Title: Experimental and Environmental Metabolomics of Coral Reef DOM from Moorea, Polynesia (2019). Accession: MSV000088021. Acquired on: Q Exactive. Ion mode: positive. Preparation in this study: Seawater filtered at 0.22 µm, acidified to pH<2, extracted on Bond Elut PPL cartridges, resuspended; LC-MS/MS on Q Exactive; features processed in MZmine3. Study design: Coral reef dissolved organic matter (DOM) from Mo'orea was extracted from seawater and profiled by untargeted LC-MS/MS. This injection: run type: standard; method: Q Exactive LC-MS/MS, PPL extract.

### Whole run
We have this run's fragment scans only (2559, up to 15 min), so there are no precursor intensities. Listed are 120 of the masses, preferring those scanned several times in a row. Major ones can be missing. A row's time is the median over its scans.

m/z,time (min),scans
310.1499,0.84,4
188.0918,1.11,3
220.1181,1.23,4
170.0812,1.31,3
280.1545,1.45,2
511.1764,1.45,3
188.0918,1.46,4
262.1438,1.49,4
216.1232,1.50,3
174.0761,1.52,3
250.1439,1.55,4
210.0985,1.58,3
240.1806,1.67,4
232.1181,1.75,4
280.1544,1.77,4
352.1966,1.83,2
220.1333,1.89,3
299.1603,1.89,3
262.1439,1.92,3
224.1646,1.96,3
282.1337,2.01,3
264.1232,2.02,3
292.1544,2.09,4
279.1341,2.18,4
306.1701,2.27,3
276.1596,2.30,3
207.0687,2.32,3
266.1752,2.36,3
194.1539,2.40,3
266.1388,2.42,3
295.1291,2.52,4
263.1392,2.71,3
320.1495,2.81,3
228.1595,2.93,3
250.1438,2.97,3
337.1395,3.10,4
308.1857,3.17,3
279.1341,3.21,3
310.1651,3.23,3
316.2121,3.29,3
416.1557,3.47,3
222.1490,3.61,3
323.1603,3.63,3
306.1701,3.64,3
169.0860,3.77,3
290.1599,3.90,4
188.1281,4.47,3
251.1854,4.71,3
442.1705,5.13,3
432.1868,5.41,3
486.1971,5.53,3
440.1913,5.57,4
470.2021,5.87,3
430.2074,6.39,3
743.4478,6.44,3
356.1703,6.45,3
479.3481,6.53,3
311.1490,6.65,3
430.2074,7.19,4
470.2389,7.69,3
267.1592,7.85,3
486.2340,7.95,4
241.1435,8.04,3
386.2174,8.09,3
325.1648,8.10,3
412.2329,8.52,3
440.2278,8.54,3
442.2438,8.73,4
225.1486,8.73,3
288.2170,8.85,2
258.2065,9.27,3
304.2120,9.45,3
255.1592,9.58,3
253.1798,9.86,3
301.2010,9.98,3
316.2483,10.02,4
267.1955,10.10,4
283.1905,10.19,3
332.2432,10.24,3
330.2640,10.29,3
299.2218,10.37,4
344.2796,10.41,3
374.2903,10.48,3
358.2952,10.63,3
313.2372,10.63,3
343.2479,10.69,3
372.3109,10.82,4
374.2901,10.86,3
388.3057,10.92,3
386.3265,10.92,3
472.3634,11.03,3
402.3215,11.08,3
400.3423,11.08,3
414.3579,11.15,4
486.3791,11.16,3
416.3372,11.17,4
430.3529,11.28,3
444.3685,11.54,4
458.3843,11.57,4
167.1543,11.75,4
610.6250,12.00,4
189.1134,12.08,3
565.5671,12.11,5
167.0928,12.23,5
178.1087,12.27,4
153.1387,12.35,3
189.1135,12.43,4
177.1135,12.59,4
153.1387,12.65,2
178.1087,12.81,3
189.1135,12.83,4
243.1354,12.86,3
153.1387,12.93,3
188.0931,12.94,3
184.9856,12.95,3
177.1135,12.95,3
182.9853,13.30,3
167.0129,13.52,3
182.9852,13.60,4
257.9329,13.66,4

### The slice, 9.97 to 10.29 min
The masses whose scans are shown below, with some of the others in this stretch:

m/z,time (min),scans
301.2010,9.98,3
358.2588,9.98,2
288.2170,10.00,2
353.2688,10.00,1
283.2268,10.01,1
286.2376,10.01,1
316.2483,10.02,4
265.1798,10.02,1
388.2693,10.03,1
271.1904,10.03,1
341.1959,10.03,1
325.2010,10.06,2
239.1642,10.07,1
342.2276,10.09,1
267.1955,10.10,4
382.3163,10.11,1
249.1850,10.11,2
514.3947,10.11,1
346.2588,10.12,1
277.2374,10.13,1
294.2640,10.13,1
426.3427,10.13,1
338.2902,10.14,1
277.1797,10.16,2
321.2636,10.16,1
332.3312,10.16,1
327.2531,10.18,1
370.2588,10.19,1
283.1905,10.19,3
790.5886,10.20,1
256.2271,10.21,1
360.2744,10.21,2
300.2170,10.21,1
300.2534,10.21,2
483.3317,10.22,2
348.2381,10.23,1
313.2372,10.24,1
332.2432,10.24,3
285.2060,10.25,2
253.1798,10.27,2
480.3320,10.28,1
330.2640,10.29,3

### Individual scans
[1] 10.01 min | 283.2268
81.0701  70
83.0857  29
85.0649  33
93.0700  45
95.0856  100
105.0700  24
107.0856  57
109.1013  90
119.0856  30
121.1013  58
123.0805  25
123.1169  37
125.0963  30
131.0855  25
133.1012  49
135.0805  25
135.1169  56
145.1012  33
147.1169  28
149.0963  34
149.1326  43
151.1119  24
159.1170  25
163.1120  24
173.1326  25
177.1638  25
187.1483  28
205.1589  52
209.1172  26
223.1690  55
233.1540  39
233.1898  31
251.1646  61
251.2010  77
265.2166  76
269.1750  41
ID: Composition C17H31O3+; not identified further.
Peaks: 81.0701 = C6H9+; 83.0857 = C6H11+; 85.0649 = C5H9O+; 93.0700 = C7H9+; 95.0856 = C7H11+; 105.0700 = C8H9+; 107.0856 = C8H11+; 109.1013 = C8H13+; 119.0856 = C9H11+; 121.1013 = C9H13+; 123.0805 = C8H11O+; 123.1169 = C9H15+; 125.0963 = C8H13O+; 131.0855 = C10H11+; 133.1012 = C10H13+; 135.0805 = C9H11O+; 135.1169 = C10H15+; 145.1012 = C11H13+; 147.1169 = C11H15+; 149.0963 = C10H13O+; 149.1326 = C11H17+; 151.1119 = C10H15O+; 177.1638 = C13H21+; 187.1483 = C14H19+; 205.1589 = C14H21O+; 223.1690 = C14H23O2+ (C3H8O lost); 233.1898 = C16H25O+; 251.2010 = C16H27O2+ (CH4O lost); 265.2166 = C17H29O2+ (H2O lost)

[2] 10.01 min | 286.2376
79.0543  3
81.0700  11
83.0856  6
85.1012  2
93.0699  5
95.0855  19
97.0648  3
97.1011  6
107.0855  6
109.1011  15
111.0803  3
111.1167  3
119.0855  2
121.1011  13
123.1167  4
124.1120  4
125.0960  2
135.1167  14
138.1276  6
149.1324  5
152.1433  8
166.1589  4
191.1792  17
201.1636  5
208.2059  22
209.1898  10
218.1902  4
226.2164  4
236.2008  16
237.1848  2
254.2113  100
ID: Composition C16H32NO3+; not identified further.
Peaks: 81.0700 = C6H9+; 83.0856 = C6H11+; 93.0699 = C7H9+; 95.0855 = C7H11+; 97.1011 = C7H13+; 107.0855 = C8H11+; 109.1011 = C8H13+; 121.1011 = C9H13+; 135.1167 = C10H15+; 138.1276 = C9H16N+; 149.1324 = C11H17+; 152.1433 = C10H18N+; 166.1589 = C11H20N+; 191.1792 = C14H23+; 201.1636 = C15H21+; 208.2059 = C14H26N+ (C2H6O3 lost); 209.1898 = C14H25O+ (C2H7NO2 lost); 226.2164 = C14H28NO+ (C2H4O2 lost); 236.2008 = C15H26NO+; 254.2113 = C15H28NO2+ (CH4O lost)

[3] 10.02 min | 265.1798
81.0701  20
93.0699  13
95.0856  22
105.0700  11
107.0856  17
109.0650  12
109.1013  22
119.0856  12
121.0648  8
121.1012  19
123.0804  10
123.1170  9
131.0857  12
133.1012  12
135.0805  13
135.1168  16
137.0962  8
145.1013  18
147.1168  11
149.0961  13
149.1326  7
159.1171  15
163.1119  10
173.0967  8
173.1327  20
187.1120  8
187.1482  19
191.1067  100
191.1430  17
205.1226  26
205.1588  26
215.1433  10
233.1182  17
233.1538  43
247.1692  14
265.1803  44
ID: Composition C16H25O3+; not identified further.
Peaks: 81.0701 = C6H9+; 93.0699 = C7H9+; 95.0856 = C7H11+; 105.0700 = C8H9+; 107.0856 = C8H11+; 109.0650 = C7H9O+; 109.1013 = C8H13+; 119.0856 = C9H11+; 121.0648 = C8H9O+; 121.1012 = C9H13+; 123.0804 = C8H11O+; 123.1170 = C9H15+; 131.0857 = C10H11+; 133.1012 = C10H13+; 135.0805 = C9H11O+; 135.1168 = C10H15+; 137.0962 = C9H13O+; 145.1013 = C11H13+; 147.1168 = C11H15+; 149.0961 = C10H13O+; 149.1326 = C11H17+; 159.1171 = C12H15+; 163.1119 = C11H15O+; 173.1327 = C13H17+ (C3H8O3 lost); 187.1120 = C13H15O+; 187.1482 = C14H19+ (C2H6O3 lost); 191.1067 = C12H15O2+ (C4H10O lost); 191.1430 = C13H19O+ (C3H6O2 lost); 205.1226 = C13H17O2+ (C3H8O lost); 205.1588 = C14H21O+ (C2H4O2 lost); 215.1433 = C15H19O+; 233.1538 = C15H21O2+ (CH4O lost); 247.1692 = C16H23O2+ (H2O lost); 265.1803 = C16H25O3+ (precursor)

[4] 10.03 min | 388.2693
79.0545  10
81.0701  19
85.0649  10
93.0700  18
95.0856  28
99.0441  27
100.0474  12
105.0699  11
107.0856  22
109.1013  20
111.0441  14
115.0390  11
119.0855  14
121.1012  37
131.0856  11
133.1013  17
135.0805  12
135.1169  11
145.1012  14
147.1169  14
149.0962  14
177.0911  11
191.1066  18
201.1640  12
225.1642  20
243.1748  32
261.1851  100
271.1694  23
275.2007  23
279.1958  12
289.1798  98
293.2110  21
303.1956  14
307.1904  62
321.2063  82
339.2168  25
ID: Ion C20H38NO6+, likely [M+NH4]+ of C20H34O6; structure open.
Peaks: 79.0545 = C6H7+; 81.0701 = C6H9+; 85.0649 = C5H9O+; 93.0700 = C7H9+; 95.0856 = C7H11+; 99.0441 = C5H7O2+; 105.0699 = C8H9+; 107.0856 = C8H11+; 109.1013 = C8H13+; 111.0441 = C6H7O2+; 115.0390 = C5H7O3+; 119.0855 = C9H11+; 121.1012 = C9H13+; 131.0856 = C10H11+; 133.1013 = C10H13+; 135.0805 = C9H11O+; 135.1169 = C10H15+; 145.1012 = C11H13+; 147.1169 = C11H15+; 149.0962 = C10H13O+; 177.0911 = C11H13O2+; 191.1066 = C12H15O2+; 201.1640 = C15H21+; 225.1642 = C17H21+; 243.1748 = C17H23O+; 261.1851 = C17H25O2+; 271.1694 = C18H23O2+; 275.2007 = C18H27O2+; 279.1958 = C17H27O3+; 289.1798 = C18H25O3+; 293.2110 = C18H29O3+; 303.1956 = C19H27O3+; 307.1904 = C18H27O4+; 321.2063 = C19H29O4+; 339.2168 = C19H31O5+

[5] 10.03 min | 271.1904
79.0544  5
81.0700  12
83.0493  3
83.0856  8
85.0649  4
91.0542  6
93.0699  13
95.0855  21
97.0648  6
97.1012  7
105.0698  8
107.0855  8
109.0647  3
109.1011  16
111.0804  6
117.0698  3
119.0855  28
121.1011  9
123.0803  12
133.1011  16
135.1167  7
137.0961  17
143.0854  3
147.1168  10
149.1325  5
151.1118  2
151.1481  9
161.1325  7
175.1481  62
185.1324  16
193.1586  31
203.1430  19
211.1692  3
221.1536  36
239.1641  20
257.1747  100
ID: Composition C15H27O4+; not identified further.
Peaks: 79.0544 = C6H7+; 81.0700 = C6H9+; 83.0856 = C6H11+; 91.0542 = C7H7+; 93.0699 = C7H9+; 95.0855 = C7H11+; 97.0648 = C6H9O+; 97.1012 = C7H13+; 105.0698 = C8H9+; 107.0855 = C8H11+; 109.1011 = C8H13+; 111.0804 = C7H11O+; 119.0855 = C9H11+; 121.1011 = C9H13+; 123.0803 = C8H11O+; 133.1011 = C10H13+; 135.1167 = C10H15+; 137.0961 = C9H13O+; 147.1168 = C11H15+; 149.1325 = C11H17+; 151.1481 = C11H19+; 161.1325 = C12H17+; 175.1481 = C13H19+; 185.1324 = C14H17+; 193.1586 = C13H21O+ (C2H6O3 lost); 203.1430 = C14H19O+; 221.1536 = C14H21O2+; 239.1641 = C14H23O3+ (CH4O lost); 257.1747 = C14H25O4+ (CH2 lost)

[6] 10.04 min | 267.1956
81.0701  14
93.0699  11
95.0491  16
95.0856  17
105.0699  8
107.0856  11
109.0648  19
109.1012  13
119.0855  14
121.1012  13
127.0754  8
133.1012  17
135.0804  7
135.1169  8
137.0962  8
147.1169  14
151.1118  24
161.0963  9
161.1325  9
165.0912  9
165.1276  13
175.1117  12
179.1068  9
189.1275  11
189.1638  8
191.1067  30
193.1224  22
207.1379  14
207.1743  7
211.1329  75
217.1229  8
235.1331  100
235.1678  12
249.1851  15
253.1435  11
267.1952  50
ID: Composition C16H27O3+; not identified further.
Peaks: 81.0701 = C6H9+; 93.0699 = C7H9+; 95.0491 = C6H7O+; 95.0856 = C7H11+; 105.0699 = C8H9+; 107.0856 = C8H11+; 109.0648 = C7H9O+; 109.1012 = C8H13+; 119.0855 = C9H11+; 121.1012 = C9H13+; 127.0754 = C7H11O2+; 133.1012 = C10H13+; 135.0804 = C9H11O+; 135.1169 = C10H15+; 137.0962 = C9H13O+; 147.1169 = C11H15+; 151.1118 = C10H15O+; 161.1325 = C12H17+; 165.0912 = C10H13O2+; 165.1276 = C11H17O+; 179.1068 = C11H15O2+ (C5H12O lost); 189.1275 = C13H17O+; 189.1638 = C14H21+ (C2H6O3 lost); 193.1224 = C12H17O2+ (C4H10O lost); 207.1379 = C13H19O2+ (C3H8O lost); 207.1743 = C14H23O+ (C2H4O2 lost); 211.1329 = C12H19O3+ (C4H8 lost); 249.1851 = C16H25O2+ (H2O lost); 267.1952 = C16H27O3+ (precursor)

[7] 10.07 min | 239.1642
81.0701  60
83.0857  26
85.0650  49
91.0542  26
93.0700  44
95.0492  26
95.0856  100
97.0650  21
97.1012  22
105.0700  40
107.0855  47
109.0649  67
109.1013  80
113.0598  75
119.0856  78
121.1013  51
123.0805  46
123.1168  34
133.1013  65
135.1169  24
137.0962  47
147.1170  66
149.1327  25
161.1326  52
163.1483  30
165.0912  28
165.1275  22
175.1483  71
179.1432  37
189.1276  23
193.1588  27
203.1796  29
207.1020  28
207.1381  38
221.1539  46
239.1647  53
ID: Composition C14H23O3+; not identified further.
Peaks: 81.0701 = C6H9+; 83.0857 = C6H11+; 85.0650 = C5H9O+; 91.0542 = C7H7+; 93.0700 = C7H9+; 95.0492 = C6H7O+; 95.0856 = C7H11+; 97.0650 = C6H9O+; 97.1012 = C7H13+; 105.0700 = C8H9+; 107.0855 = C8H11+; 109.0649 = C7H9O+; 109.1013 = C8H13+; 113.0598 = C6H9O2+; 119.0856 = C9H11+; 121.1013 = C9H13+; 123.0805 = C8H11O+; 123.1168 = C9H15+; 133.1013 = C10H13+; 135.1169 = C10H15+; 137.0962 = C9H13O+; 147.1170 = C11H15+ (C3H8O3 lost); 149.1327 = C11H17+ (C3H6O3 lost); 161.1326 = C12H17+ (C2H6O3 lost); 163.1483 = C12H19+ (C2H4O3 lost); 165.0912 = C10H13O2+ (C4H10O lost); 165.1275 = C11H17O+ (C3H6O2 lost); 175.1483 = C13H19+ (CH2O2 + H2O lost); 179.1432 = C12H19O+ (C2H4O2 lost); 189.1276 = C13H17O+; 193.1588 = C13H21O+ (CH2O2 lost); 207.1381 = C13H19O2+ (CH4O lost); 221.1539 = C14H21O2+ (H2O lost); 239.1647 = C14H23O3+ (precursor)

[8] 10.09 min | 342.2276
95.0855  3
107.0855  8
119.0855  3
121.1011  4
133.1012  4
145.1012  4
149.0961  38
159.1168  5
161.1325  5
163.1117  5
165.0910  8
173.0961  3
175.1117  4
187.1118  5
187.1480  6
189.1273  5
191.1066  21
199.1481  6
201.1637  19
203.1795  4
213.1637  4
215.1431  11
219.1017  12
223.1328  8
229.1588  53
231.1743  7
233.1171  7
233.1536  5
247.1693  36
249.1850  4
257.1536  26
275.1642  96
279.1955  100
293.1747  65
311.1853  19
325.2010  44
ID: Ion C18H32NO5+, likely [M+NH4]+ of C18H28O5; structure open.
Peaks: 107.0855 = C8H11+; 121.1011 = C9H13+; 149.0961 = C10H13O+; 159.1168 = C12H15+; 161.1325 = C12H17+; 163.1117 = C11H15O+; 165.0910 = C10H13O2+; 175.1117 = C12H15O+; 187.1118 = C13H15O+; 187.1480 = C14H19+; 199.1481 = C15H19+; 201.1637 = C15H21+; 213.1637 = C16H21+; 215.1431 = C15H19O+; 223.1328 = C13H19O3+; 229.1588 = C16H21O+; 231.1743 = C16H23O+; 233.1536 = C15H21O2+; 247.1693 = C16H23O2+; 249.1850 = C16H25O2+ (C2H7NO3 lost); 257.1536 = C17H21O2+; 275.1642 = C17H23O3+; 279.1955 = C17H27O3+ (CH5NO2 lost); 293.1747 = C17H25O4+; 311.1853 = C17H27O5+ (CH5N lost); 325.2010 = C18H29O5+ (NH3 lost)

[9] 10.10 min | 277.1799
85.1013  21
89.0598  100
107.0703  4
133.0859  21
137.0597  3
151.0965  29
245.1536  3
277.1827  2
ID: Ion C17H25O3+, likely [M+H]+ of C17H24O3; structure open.
Peaks: 85.1013 = C6H13+; 277.1827 = C17H25O3+ (precursor)

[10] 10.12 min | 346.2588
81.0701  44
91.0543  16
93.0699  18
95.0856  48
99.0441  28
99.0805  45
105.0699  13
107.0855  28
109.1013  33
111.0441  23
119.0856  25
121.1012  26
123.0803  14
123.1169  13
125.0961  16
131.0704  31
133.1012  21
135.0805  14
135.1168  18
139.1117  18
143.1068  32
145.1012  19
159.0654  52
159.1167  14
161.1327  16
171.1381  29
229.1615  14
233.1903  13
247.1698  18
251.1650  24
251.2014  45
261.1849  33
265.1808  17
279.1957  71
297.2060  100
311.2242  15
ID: Composition C18H36NO5+; not identified further.
Peaks: 81.0701 = C6H9+; 91.0543 = C7H7+; 93.0699 = C7H9+; 95.0856 = C7H11+; 99.0441 = C5H7O2+; 99.0805 = C6H11O+; 105.0699 = C8H9+; 107.0855 = C8H11+; 109.1013 = C8H13+; 111.0441 = C6H7O2+; 119.0856 = C9H11+; 121.1012 = C9H13+; 123.0803 = C8H11O+; 123.1169 = C9H15+; 125.0961 = C8H13O+; 131.0704 = C6H11O3+; 133.1012 = C10H13+; 135.0805 = C9H11O+; 135.1168 = C10H15+; 139.1117 = C9H15O+; 143.1068 = C8H15O2+; 145.1012 = C11H13+; 159.0654 = C7H11O4+; 159.1167 = C12H15+; 161.1327 = C12H17+; 171.1381 = C10H19O2+; 233.1903 = C16H25O+; 247.1698 = C16H23O2+; 251.1650 = C15H23O3+; 251.2014 = C16H27O2+; 261.1849 = C17H25O2+; 265.1808 = C16H25O3+; 279.1957 = C17H27O3+; 297.2060 = C17H29O4+

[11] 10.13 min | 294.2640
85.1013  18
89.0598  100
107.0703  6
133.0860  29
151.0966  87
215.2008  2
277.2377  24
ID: Ion C15H36NO4+, likely [M+NH4]+ of C15H32O4; structure open. Likely class: Organooxygen compounds.
Possible structures for C15H32O4 [M+NH4]+ (probability): 2-[2-(2-nonoxyethoxy)ethoxy]ethanol, CCCCCCCCCOCCOCCOCCO (0.45); 2-[2-[2-(7-methyloctoxy)ethoxy]ethoxy]ethanol, CC(C)CCCCCCOCCOCCOCCO (0.04); something else (0.51)
Peaks: 85.1013 = C6H13+; 107.0703 = C4H11O3+; 151.0966 = C6H15O4+; 277.2377 = C15H33O4+ (NH3 lost)

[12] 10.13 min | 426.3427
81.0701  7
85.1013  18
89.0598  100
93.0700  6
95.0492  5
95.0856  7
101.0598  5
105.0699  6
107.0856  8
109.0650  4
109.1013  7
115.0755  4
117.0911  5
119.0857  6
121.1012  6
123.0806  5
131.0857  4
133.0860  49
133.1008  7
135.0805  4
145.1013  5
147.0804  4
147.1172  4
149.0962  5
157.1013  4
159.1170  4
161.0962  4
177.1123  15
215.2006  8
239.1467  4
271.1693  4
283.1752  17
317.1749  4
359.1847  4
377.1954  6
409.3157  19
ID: Ion C21H48NO7+, likely [M+NH4]+ of C21H44O7; structure open. Likely class: Organooxygen compounds.
Possible structures for C21H44O7 [M+NH4]+ (probability): CCCCCCCCCOCCOCCOCCOCCOCCOCCO (0.27); something else (0.73)
Peaks: 81.0701 = C6H9+; 85.1013 = C6H13+; 89.0598 = C4H9O2+; 93.0700 = C7H9+; 95.0492 = C6H7O+; 95.0856 = C7H11+; 101.0598 = C5H9O2+; 105.0699 = C8H9+; 107.0856 = C8H11+; 109.0650 = C7H9O+; 109.1013 = C8H13+; 115.0755 = C6H11O2+; 117.0911 = C6H13O2+; 119.0857 = C9H11+; 121.1012 = C9H13+; 123.0806 = C8H11O+; 133.0860 = C6H13O3+; 133.1008 = C10H13+; 145.1013 = C11H13+; 147.0804 = C10H11O+; 149.0962 = C10H13O+; 157.1013 = C12H13+; 159.1170 = C12H15+; 161.0962 = C11H13O+; 177.1123 = C8H17O4+; 215.2006 = C13H27O2+; 283.1752 = C12H27O7+; 409.3157 = C21H45O7+ (NH3 lost)

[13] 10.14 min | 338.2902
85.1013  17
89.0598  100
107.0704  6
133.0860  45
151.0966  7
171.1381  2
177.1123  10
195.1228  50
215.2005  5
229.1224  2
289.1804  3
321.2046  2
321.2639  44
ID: Ion C17H40NO5+, likely [M+NH4]+ of C17H36O5; structure open. Likely class: Organooxygen compounds.
Possible structures for C17H36O5 [M+NH4]+ (probability): 2-[2-[2-(2-nonoxyethoxy)ethoxy]ethoxy]ethanol, CCCCCCCCCOCCOCCOCCOCCO (0.34); 2-[2-[2-[2-(7-methyloctoxy)ethoxy]ethoxy]ethoxy]ethanol, CC(C)CCCCCCOCCOCCOCCOCCO (0.06); something else (0.60)
Peaks: 85.1013 = C6H13+; 107.0704 = C4H11O3+; 151.0966 = C6H15O4+; 195.1228 = C8H19O5+; 321.2639 = C17H37O5+ (NH3 lost)

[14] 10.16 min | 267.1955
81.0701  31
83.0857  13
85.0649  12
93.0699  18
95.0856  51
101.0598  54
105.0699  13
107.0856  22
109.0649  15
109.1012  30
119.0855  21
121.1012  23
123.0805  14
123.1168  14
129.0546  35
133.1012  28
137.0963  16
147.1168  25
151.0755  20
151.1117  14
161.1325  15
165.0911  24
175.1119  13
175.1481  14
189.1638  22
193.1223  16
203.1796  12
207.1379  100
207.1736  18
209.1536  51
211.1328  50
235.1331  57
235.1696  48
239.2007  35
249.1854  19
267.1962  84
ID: Composition C16H27O3+; not identified further. Possibly formed in the source.
Peaks: 81.0701 = C6H9+; 83.0857 = C6H11+; 85.0649 = C5H9O+; 93.0699 = C7H9+; 95.0856 = C7H11+; 101.0598 = C5H9O2+; 105.0699 = C8H9+; 107.0856 = C8H11+; 109.0649 = C7H9O+; 109.1012 = C8H13+; 119.0855 = C9H11+; 121.1012 = C9H13+; 123.0805 = C8H11O+; 123.1168 = C9H15+; 129.0546 = C6H9O3+; 133.1012 = C10H13+; 137.0963 = C9H13O+; 147.1168 = C11H15+; 151.0755 = C9H11O2+; 151.1117 = C10H15O+; 161.1325 = C12H17+; 165.0911 = C10H13O2+; 175.1481 = C13H19+ (C3H8O3 lost); 189.1638 = C14H21+ (C2H6O3 lost); 193.1223 = C12H17O2+ (C4H10O lost); 203.1796 = C15H23+ (CH2O2 + H2O lost); 207.1379 = C13H19O2+ (C3H8O lost); 207.1736 = C14H23O+ (C2H4O2 lost); 209.1536 = C13H21O2+ (C3H6O lost); 211.1328 = C12H19O3+ (C4H8 lost); 235.1696 = C15H23O2+ (CH4O lost); 239.2007 = C15H27O2+ (CO lost); 249.1854 = C16H25O2+ (H2O lost); 267.1962 = C16H27O3+ (precursor)

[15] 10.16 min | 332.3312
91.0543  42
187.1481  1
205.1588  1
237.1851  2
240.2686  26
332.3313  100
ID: [M]+ of C23H42N: Benzyl-dimethyl-tetradecylammonium, CCCCCCCCCCCCCC[N+](C)(C)Cc1ccccc1, or an isomer much like it. Likely class: Benzene and substituted derivatives.
Peaks: 91.0543 = C7H7+; 240.2686 = C16H34N+ (C7H8 lost); 332.3313 = C23H42N+ (precursor)

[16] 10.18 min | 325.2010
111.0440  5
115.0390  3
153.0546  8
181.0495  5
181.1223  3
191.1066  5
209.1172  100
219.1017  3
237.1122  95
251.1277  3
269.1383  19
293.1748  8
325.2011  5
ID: Appears at about the same time as scan 8, and together they fit one molecule, C18H28O5, as [M+NH4]+ there and [M+H]+ here. The ion is then C18H29O5+.
Peaks: 111.0440 = C6H7O2+; 153.0546 = C8H9O3+; 181.0495 = C9H9O4+; 191.1066 = C12H15O2+; 209.1172 = C12H17O3+; 237.1122 = C13H17O4+ (C5H12O lost); 269.1383 = C14H21O5+ (C4H8 lost); 293.1748 = C17H25O4+ (CH4O lost); 325.2011 = C18H29O5+ (precursor)

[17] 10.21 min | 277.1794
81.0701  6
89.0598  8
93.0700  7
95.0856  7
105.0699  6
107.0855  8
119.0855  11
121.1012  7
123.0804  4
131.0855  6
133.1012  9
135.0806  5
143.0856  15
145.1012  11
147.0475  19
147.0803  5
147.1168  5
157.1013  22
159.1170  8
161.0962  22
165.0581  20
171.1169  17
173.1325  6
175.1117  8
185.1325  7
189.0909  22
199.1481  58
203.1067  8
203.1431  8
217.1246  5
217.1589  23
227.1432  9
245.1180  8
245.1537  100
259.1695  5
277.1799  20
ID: Composition C17H25O3+; not identified further.
Peaks: 81.0701 = C6H9+; 93.0700 = C7H9+; 95.0856 = C7H11+; 105.0699 = C8H9+; 107.0855 = C8H11+; 119.0855 = C9H11+; 121.1012 = C9H13+; 123.0804 = C8H11O+; 131.0855 = C10H11+; 133.1012 = C10H13+; 135.0806 = C9H11O+; 143.0856 = C11H11+; 145.1012 = C11H13+; 147.0803 = C10H11O+; 147.1168 = C11H15+; 157.1013 = C12H13+; 159.1170 = C12H15+; 161.0962 = C11H13O+; 171.1169 = C13H15+; 173.1325 = C13H17+; 175.1117 = C12H15O+; 185.1325 = C14H17+ (C3H8O3 lost); 189.0909 = C12H13O2+ (C5H12O lost); 199.1481 = C15H19+ (C2H6O3 lost); 203.1067 = C13H15O2+ (C4H10O lost); 203.1431 = C14H19O+ (C3H6O2 lost); 217.1589 = C15H21O+ (C2H4O2 lost); 227.1432 = C16H19O+; 245.1537 = C16H21O2+ (CH4O lost); 259.1695 = C17H23O2+ (H2O lost); 277.1799 = C17H25O3+ (precursor)

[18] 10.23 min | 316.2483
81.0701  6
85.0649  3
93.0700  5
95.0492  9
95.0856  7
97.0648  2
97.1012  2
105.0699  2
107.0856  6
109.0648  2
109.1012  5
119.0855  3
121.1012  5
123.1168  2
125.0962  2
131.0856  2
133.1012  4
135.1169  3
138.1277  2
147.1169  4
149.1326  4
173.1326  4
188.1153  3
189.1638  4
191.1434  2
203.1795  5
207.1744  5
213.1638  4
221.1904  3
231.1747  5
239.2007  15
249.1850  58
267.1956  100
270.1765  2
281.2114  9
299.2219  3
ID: Composition C17H34NO4+; not identified further.
Peaks: 81.0701 = C6H9+; 93.0700 = C7H9+; 95.0492 = C6H7O+; 95.0856 = C7H11+; 107.0856 = C8H11+; 109.1012 = C8H13+; 121.1012 = C9H13+; 133.1012 = C10H13+; 173.1326 = C13H17+; 203.1795 = C15H23+; 207.1744 = C14H23O+; 213.1638 = C16H21+; 231.1747 = C16H23O+; 239.2007 = C15H27O2+ (C2H7NO2 lost); 249.1850 = C16H25O2+; 267.1956 = C16H27O3+; 281.2114 = C17H29O3+ (H2O + NH3 lost)

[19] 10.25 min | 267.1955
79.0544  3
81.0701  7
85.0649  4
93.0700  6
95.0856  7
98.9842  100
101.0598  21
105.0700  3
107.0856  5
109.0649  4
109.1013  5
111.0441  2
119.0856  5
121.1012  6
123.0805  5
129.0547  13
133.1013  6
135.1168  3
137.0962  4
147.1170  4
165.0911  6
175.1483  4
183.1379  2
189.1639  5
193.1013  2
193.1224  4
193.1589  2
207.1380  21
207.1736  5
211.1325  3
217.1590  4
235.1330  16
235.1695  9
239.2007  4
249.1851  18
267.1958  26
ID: Composition C16H27O3+; not identified further. Possibly formed in the source. Much of the strong signal is not assigned to this ion.

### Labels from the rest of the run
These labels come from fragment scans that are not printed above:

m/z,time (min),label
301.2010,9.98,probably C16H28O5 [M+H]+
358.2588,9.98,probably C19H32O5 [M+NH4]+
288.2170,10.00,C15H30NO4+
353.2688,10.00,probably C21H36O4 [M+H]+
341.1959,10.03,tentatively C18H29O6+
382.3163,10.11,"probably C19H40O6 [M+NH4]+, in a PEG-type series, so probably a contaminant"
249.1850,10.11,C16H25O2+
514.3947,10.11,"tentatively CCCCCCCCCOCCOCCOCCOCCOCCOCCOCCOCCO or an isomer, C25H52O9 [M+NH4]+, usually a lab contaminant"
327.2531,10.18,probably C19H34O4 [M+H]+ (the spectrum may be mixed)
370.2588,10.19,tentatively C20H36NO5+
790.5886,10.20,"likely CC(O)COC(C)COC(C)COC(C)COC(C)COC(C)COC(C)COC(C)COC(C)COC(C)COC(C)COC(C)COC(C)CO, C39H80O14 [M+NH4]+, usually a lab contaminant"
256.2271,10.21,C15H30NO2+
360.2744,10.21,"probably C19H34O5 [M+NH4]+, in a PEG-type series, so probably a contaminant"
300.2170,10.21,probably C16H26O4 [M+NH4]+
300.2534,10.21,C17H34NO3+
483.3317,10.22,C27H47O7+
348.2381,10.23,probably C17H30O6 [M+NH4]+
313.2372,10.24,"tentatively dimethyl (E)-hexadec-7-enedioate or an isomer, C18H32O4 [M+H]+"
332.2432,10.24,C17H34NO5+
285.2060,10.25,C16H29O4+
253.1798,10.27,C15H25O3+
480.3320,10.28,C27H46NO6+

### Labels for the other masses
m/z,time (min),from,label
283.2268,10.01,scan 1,C17H31O3+
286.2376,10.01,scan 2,C16H32NO3+
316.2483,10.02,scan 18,"C17H34NO4+, in a PEG-type series, so probably a contaminant"
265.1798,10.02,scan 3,C16H25O3+
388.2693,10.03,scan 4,probably C20H34O6 [M+NH4]+
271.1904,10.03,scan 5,C15H27O4+
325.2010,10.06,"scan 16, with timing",probably [M+H]+ of the molecule that gives 342.2276 (C18H28O5)
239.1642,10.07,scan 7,C14H23O3+
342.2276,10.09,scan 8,probably C18H28O5 [M+NH4]+
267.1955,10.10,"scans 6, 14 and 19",C16H27O3+
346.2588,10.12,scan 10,C18H36NO5+
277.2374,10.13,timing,"probably [M+H]+ of the molecule that gives 294.2640 (C15H32O4), in a PEG-type series, so probably a contaminant"
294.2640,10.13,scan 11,"probably C15H32O4 [M+NH4]+, in a PEG-type series, so probably a contaminant"
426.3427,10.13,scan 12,"probably C21H44O7 [M+NH4]+, in a PEG-type series, so probably a contaminant"
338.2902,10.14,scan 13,"probably C17H36O5 [M+NH4]+, in a PEG-type series, so probably a contaminant"
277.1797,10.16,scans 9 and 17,probably C17H24O3 [M+H]+
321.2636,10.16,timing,"probably [M+H]+ of the molecule that gives 338.2902 (C17H36O5), in a PEG-type series, so probably a contaminant"
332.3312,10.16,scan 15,"Benzyl-dimethyl-tetradecylammonium or an isomer, C23H42N [M]+, usually a lab contaminant"
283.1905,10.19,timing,probably [M+H]+ of the molecule that gives 300.2170 (C16H26O4)
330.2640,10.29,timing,probably [M+NH4]+ of the molecule that gives 313.2372 (tentatively dimethyl (E)-hexadec-7-enedioate or an isomer)

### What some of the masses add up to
- At 10.09 min, 2 masses probably come from one molecule, C18H28O5: 342.2276 [M+NH4]+ and 325.2010 [M+H]+.
- At 10.13 min, 2 masses probably come from one molecule, C15H32O4, in a PEG-type series, so probably a contaminant: 294.2640 [M+NH4]+ and 277.2374 [M+H]+.
- At 10.14 min, 2 masses probably come from one molecule, C17H36O5, in a PEG-type series, so probably a contaminant: 338.2902 [M+NH4]+ and 321.2636 [M+H]+.
- At 10.21 min, 2 masses probably come from one molecule, C16H26O4: 300.2170 [M+NH4]+ and 283.1905 [M+H]+.
- At 10.24 min, 2 masses probably come from one molecule, tentatively dimethyl (E)-hexadec-7-enedioate or an isomer (C18H32O4): 313.2372 [M+H]+ and 330.2640 [M+NH4]+.